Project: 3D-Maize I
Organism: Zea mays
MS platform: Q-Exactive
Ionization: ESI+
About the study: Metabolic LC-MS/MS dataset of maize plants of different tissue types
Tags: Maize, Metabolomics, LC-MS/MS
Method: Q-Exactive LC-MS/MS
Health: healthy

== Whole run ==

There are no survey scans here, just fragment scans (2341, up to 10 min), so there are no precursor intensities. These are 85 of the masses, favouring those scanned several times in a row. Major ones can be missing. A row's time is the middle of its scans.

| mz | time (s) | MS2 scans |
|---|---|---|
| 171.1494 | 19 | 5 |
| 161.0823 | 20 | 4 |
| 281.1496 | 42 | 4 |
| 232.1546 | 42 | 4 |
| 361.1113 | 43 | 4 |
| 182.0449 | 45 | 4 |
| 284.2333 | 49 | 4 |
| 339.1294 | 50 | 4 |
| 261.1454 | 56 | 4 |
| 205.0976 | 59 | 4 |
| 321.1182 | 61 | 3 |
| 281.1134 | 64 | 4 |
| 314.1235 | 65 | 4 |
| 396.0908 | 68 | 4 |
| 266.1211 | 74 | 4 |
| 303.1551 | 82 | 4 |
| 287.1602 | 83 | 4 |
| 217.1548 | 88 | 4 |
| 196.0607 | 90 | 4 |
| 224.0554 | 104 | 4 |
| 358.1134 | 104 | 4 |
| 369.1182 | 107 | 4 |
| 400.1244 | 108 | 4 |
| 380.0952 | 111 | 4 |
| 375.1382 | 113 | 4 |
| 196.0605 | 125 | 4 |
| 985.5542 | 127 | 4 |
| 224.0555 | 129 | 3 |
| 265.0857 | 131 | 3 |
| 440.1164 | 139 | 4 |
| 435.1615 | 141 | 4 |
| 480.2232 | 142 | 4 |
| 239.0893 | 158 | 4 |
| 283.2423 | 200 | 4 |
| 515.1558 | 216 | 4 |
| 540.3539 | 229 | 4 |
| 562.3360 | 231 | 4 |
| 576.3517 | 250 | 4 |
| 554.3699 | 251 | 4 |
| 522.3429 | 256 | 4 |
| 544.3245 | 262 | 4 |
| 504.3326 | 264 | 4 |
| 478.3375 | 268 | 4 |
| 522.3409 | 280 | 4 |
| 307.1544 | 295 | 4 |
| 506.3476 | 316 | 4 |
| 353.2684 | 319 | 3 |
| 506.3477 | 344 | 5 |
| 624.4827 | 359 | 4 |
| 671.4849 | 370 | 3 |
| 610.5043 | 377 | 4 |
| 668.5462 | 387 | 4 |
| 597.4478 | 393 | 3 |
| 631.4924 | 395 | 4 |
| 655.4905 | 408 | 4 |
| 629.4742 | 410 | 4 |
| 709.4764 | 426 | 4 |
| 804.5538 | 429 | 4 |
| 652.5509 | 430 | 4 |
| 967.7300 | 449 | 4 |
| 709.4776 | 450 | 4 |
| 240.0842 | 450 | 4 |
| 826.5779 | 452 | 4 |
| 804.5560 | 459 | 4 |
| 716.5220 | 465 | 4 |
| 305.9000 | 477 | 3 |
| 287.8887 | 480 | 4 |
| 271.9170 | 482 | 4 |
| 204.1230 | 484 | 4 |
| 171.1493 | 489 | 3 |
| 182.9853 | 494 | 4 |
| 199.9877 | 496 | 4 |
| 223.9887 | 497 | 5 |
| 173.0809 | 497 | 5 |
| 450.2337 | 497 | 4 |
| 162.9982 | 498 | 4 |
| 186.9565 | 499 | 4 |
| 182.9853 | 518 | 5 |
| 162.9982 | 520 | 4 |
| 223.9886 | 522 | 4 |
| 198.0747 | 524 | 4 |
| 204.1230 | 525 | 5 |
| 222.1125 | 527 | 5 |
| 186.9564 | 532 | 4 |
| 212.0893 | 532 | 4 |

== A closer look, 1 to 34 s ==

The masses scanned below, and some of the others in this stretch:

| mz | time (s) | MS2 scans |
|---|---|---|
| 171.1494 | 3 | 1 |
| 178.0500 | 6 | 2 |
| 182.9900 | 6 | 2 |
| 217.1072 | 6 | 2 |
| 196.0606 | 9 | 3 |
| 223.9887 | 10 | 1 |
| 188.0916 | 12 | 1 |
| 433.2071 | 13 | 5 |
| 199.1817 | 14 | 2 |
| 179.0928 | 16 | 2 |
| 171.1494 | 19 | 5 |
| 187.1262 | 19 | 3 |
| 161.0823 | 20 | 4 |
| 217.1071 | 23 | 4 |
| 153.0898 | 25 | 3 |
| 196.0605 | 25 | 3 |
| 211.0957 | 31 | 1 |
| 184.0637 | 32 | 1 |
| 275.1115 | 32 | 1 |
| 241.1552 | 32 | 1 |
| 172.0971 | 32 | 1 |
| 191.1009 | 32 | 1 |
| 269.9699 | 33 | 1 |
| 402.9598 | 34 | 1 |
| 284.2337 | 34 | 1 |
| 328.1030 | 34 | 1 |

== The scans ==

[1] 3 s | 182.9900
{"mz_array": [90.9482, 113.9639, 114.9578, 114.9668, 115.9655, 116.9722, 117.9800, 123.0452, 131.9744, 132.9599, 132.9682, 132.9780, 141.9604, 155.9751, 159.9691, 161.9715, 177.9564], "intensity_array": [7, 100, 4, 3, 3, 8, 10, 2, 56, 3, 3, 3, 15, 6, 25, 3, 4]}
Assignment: Likely inorganic or metal-containing ion.

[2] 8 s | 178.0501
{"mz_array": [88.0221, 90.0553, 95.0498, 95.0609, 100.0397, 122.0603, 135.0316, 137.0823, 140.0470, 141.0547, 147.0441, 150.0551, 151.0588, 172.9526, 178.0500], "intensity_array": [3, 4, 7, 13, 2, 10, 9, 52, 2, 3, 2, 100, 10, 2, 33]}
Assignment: Best ion formula, uncertain: C9H8NO3+.
Fragment ions: m/z 95.0498 C6H7O+ (loss of C3HNO2); m/z 122.0603 C7H8NO+ (loss of C2O2); m/z 150.0551 C8H8NO2+ (loss of CO); m/z 178.0500 precursor
Candidates, with the chance of each: 5-Methoxyisatin, COc1ccc2c(c1)C(=O)C(=O)N2 as [M+H]+ (0.09); 2-Hydroxy-7-methoxy-2H-1,4-benzoxazin-3(4H)-one, COc1ccc2c(c1)OC(O)C(=O)N2 as [M+H-H2O]+ (0.09); none of these (0.82)

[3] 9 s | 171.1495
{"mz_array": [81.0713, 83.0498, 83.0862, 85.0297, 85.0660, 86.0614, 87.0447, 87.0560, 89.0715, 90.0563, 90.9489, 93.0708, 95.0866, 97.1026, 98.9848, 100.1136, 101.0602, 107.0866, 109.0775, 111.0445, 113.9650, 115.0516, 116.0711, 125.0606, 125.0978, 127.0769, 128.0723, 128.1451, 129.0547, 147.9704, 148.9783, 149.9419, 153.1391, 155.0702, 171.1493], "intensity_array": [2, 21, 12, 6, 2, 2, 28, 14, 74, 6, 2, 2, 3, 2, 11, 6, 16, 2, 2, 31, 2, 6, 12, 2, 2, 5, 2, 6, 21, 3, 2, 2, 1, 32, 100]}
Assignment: Best ion formula, uncertain: C9H19N2O+.

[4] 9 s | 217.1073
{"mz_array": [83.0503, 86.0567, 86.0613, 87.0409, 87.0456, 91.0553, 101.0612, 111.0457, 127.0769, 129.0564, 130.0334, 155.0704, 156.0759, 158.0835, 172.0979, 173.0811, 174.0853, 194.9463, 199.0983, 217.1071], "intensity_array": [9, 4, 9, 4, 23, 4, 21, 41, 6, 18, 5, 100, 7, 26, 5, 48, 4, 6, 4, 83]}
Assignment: Best ion formula, uncertain: C10H17O5+. The call may need more than this one scan.
Fragment ions: m/z 155.0704 C8H11O3+ (loss of C2H6O2); m/z 173.0811 C8H13O4+ (loss of C2H4O); m/z 217.1071 precursor
Candidates for C10H16O5 [M+H]+, with the chance of each: Lactone G (AA-DEG), O=C1CCCCC(=O)OCCOCCO1 (0.45); none of these (0.55)

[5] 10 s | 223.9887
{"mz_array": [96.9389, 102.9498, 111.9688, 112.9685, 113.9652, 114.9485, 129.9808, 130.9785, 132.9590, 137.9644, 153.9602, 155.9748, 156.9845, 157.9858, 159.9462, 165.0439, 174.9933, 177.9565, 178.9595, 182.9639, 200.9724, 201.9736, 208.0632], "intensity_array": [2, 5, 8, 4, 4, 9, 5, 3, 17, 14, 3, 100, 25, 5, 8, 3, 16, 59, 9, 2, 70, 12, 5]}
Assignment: Likely inorganic or metal-containing ion.

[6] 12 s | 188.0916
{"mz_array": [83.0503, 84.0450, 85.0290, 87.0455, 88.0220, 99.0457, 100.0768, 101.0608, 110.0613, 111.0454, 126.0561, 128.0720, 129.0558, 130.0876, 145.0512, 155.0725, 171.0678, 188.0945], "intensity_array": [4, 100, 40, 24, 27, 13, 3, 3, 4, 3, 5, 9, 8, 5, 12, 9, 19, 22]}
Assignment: Ion formula C8H14NO4+; adduct and structure open. This scan alone may not settle the call.
Fragment ions: m/z 83.0503 C5H7O+; m/z 84.0450 C4H6NO+; m/z 85.0290 C4H5O2+; m/z 110.0613 C6H8NO+ (loss of C2H6O3); m/z 126.0561 C6H8NO2+ (loss of C2H6O2); m/z 129.0558 C6H9O3+ (loss of C2H5NO)
Candidates for C8H15NO5 [M+H-H2O]+, with the chance of each: 2-(Acetylamino)-2,6-Dideoxy-Alpha-Galactopyranose, CC(=O)NC1C(O)OC(C)C(O)C1O (0.39); N-(3,4,5-trihydroxy-6-methyloxan-2-yl)acetamide, CC(=O)NC1OC(C)C(O)C(O)C1O (0.04); none of these (0.57)

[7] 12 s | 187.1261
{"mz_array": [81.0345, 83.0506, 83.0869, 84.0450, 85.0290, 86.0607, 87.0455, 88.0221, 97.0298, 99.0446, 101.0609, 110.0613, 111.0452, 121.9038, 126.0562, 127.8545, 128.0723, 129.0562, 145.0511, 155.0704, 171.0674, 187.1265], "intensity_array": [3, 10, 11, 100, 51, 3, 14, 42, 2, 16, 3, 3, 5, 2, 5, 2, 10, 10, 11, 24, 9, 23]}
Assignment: Best ion formula, uncertain: C9H19N2S+. The call may need more than this one scan. Much of the strong signal is not assigned to this ion.

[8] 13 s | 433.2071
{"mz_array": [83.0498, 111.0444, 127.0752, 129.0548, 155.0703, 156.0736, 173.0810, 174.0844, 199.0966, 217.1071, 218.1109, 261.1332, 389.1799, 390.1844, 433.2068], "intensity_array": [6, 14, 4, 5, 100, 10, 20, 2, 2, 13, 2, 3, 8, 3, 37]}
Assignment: Tentatively 1,4,7,14,17,20-hexaoxacyclohexacosane-8,13,21,26-tetrone, O=C1CCCCC(=O)OCCOCCOC(=O)CCCCC(=O)OCCOCCO1 (C20H32O10, [M+H]+). Likely class: Carboxylic acids and derivatives.
Fragment ions: m/z 83.0498 C5H7O+; m/z 111.0444 C6H7O2+; m/z 129.0548 C6H9O3+; m/z 155.0703 C8H11O3+; m/z 173.0810 C8H13O4+; m/z 217.1071 C10H17O5+; m/z 389.1799 C18H29O9+ (loss of C2H4O); m/z 433.2068 precursor
Candidates for C20H32O10 [M+H]+, with the chance of each: 1,4,7,14,17,20-hexaoxacyclohexacosane-8,13,21,26-tetrone, O=C1CCCCC(=O)OCCOCCOC(=O)CCCCC(=O)OCCOCCO1 (0.67); none of these (0.33)

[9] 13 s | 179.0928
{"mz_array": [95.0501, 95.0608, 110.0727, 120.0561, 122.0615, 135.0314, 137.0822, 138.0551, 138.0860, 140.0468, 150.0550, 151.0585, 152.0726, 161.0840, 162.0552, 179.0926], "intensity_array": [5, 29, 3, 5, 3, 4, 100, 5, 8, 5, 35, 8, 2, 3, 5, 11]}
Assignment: Best ion formula, uncertain: C8H11N4O+.
Fragment ions: m/z 95.0501 C6H7O+ (loss of C2H4N4); m/z 95.0608 C5H7N2+ (loss of C3H4N2O); m/z 120.0561 C6H6N3+ (loss of C2H5NO); m/z 137.0822 C6H9N4+ (loss of C2H2O); m/z 179.0926 precursor

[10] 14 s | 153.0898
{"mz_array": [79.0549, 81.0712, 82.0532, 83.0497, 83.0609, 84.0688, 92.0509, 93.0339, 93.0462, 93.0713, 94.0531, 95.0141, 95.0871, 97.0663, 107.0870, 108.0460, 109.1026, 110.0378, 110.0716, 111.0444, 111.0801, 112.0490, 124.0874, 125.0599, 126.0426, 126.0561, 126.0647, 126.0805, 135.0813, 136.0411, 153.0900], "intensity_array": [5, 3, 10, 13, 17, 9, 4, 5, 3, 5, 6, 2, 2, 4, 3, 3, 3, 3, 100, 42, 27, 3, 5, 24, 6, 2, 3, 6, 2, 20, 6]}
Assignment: Best ion formula, uncertain: C9H13O2+.

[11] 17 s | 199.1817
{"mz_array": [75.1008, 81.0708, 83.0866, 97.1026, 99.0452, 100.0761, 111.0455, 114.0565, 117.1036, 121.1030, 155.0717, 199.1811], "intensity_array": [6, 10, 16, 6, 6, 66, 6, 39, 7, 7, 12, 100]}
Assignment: Best ion formula, uncertain: C11H23N2O+.
Fragment ions: m/z 81.0708 C6H9+; m/z 83.0866 C6H11+; m/z 100.0761 C5H10NO+ (loss of C6H13N); m/z 199.1811 precursor

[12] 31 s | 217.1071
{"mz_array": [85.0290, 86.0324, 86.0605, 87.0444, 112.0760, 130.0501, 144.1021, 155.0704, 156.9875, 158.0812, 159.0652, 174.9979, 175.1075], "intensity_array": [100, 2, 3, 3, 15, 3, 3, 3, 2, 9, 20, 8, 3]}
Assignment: Tentatively Lactone G (AA-DEG), O=C1CCCCC(=O)OCCOCCO1 (C10H16O5, [M+H]+). This scan alone may not settle the call.
Fragment ions: m/z 85.0290 C4H5O2+; m/z 159.0652 C7H11O4+ (loss of C3H6O)
Candidates for C10H16O5 [M+H]+, with the chance of each: Lactone G (AA-DEG), O=C1CCCCC(=O)OCCOCCO1 (0.58); none of these (0.42)

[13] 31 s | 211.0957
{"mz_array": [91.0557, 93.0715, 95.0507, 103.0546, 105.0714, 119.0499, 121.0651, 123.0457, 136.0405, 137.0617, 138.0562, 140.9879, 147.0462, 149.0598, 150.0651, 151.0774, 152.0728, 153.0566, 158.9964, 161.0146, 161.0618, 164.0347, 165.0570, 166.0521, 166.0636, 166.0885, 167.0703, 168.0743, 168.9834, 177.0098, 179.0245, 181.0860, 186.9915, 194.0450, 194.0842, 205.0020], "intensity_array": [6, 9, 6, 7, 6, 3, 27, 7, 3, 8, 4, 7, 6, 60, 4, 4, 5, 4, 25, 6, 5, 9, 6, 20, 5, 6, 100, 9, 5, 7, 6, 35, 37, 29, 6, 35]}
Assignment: Ion formula C11H15O4+; adduct and structure open. This scan alone may not settle the call.
Fragment ions: m/z 103.0546 C8H7+; m/z 121.0651 C8H9O+ (loss of C3H6O3); m/z 149.0598 C9H9O2+ (loss of C2H6O2); m/z 167.0703 C9H11O3+ (loss of C2H4O); m/z 181.0860 C10H13O3+ (loss of CH2O)

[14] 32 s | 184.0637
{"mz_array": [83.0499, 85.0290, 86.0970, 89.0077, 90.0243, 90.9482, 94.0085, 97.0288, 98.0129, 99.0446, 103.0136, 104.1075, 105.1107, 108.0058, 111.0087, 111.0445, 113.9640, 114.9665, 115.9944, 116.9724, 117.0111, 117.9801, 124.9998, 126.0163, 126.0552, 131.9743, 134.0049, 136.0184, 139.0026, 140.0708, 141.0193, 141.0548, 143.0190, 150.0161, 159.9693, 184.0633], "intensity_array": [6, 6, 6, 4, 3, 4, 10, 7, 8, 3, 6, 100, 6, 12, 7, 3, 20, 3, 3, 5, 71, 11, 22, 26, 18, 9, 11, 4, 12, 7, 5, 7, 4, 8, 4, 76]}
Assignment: Best ion formula, uncertain: C5H14NO4S+. The call may need more than this one scan. Much of the strong signal is not assigned to this ion.

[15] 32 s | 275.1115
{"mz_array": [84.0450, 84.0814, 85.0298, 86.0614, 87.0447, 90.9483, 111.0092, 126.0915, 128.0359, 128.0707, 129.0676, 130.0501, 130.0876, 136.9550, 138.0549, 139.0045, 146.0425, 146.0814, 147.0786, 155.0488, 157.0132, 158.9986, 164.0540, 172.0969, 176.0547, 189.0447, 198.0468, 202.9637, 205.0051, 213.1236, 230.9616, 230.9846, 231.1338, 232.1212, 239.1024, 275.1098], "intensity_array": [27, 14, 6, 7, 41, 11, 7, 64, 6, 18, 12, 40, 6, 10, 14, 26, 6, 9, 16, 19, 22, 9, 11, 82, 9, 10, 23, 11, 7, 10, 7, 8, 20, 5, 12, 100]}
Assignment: Fragments with one fitting formula: 146.0814 C6H12NO3+, 130.0501 C5H8NO3+, 128.0707 C6H10NO2+, 126.0915 C7H12NO+, 87.0447 C4H7O2+, 84.0814 C5H10N+, 84.0450 C4H6NO+. Commonly read as 84.0814 (lysine or pipecolate immonium), 84.0450 (glutamate or glutamine fragment), though other structures fit.

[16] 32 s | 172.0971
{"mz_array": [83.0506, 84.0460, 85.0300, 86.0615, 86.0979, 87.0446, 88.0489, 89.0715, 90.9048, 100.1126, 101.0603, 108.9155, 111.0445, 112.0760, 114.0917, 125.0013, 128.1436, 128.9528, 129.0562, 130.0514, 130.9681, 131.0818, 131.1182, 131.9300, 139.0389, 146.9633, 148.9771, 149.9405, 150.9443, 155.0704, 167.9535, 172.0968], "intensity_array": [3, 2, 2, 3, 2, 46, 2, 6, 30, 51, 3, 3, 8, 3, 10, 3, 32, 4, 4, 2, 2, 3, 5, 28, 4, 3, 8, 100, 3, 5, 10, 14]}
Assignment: Ion formula C8H14NO3+; adduct and structure open. This scan alone may not settle the call. Much of the strong signal is not assigned to this ion.

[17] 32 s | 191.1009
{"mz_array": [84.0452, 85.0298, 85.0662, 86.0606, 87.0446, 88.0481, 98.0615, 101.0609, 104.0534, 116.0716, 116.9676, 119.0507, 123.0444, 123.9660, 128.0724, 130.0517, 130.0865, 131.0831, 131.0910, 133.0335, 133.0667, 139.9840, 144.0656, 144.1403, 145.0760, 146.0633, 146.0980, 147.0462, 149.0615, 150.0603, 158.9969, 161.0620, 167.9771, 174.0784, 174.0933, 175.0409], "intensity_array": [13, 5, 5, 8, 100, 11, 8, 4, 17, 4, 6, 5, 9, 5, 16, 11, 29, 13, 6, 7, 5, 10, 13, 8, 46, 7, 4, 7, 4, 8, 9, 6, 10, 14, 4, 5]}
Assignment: Fragments with one fitting formula: 144.0656 C6H10NO3+, 130.0865 C6H12NO2+.

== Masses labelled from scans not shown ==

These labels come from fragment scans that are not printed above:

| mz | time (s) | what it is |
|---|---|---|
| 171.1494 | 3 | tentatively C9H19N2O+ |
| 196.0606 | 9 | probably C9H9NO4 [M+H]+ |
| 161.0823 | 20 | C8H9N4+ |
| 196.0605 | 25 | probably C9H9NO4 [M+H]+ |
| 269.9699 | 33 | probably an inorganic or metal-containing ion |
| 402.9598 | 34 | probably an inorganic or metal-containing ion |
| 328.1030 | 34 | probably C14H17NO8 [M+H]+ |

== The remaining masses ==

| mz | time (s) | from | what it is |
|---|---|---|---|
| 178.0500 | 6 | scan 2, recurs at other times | tentatively C9H8NO3+ (perhaps background, or a peak's tail) |
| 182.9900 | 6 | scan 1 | probably an inorganic or metal-containing ion |
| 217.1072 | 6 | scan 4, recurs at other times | tentatively C10H17O5+ (perhaps background, or a peak's tail) |
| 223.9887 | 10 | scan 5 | probably an inorganic or metal-containing ion |
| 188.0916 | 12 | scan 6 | probably C8H14NO4+ |
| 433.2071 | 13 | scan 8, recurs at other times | tentatively 1,4,7,14,17,20-hexaoxacyclohexacosane-8,13,21,26-tetrone, C20H32O10 [M+H]+, usually a lab contaminant (perhaps background, or a peak's tail) |
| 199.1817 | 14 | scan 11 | tentatively C11H23N2O+ |
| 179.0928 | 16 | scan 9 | tentatively C8H11N4O+ |
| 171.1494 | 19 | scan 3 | tentatively C9H19N2O+ |
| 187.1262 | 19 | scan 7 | tentatively C9H19N2S+ (the spectrum may be mixed) |
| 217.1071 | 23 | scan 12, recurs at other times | tentatively Lactone G (AA-DEG), C10H16O5 [M+H]+, usually a lab contaminant (perhaps background, or a peak's tail) |
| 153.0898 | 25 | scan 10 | tentatively C9H13O2+ |
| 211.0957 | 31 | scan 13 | probably C11H15O4+ |
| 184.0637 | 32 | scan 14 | tentatively C5H14NO4S+ (the spectrum may be mixed) |
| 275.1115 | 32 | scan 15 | not assigned |
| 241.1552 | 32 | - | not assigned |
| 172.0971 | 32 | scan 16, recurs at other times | probably C8H14NO3+ (the spectrum may be mixed) (perhaps background, or a peak's tail) |
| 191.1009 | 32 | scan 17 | not assigned |
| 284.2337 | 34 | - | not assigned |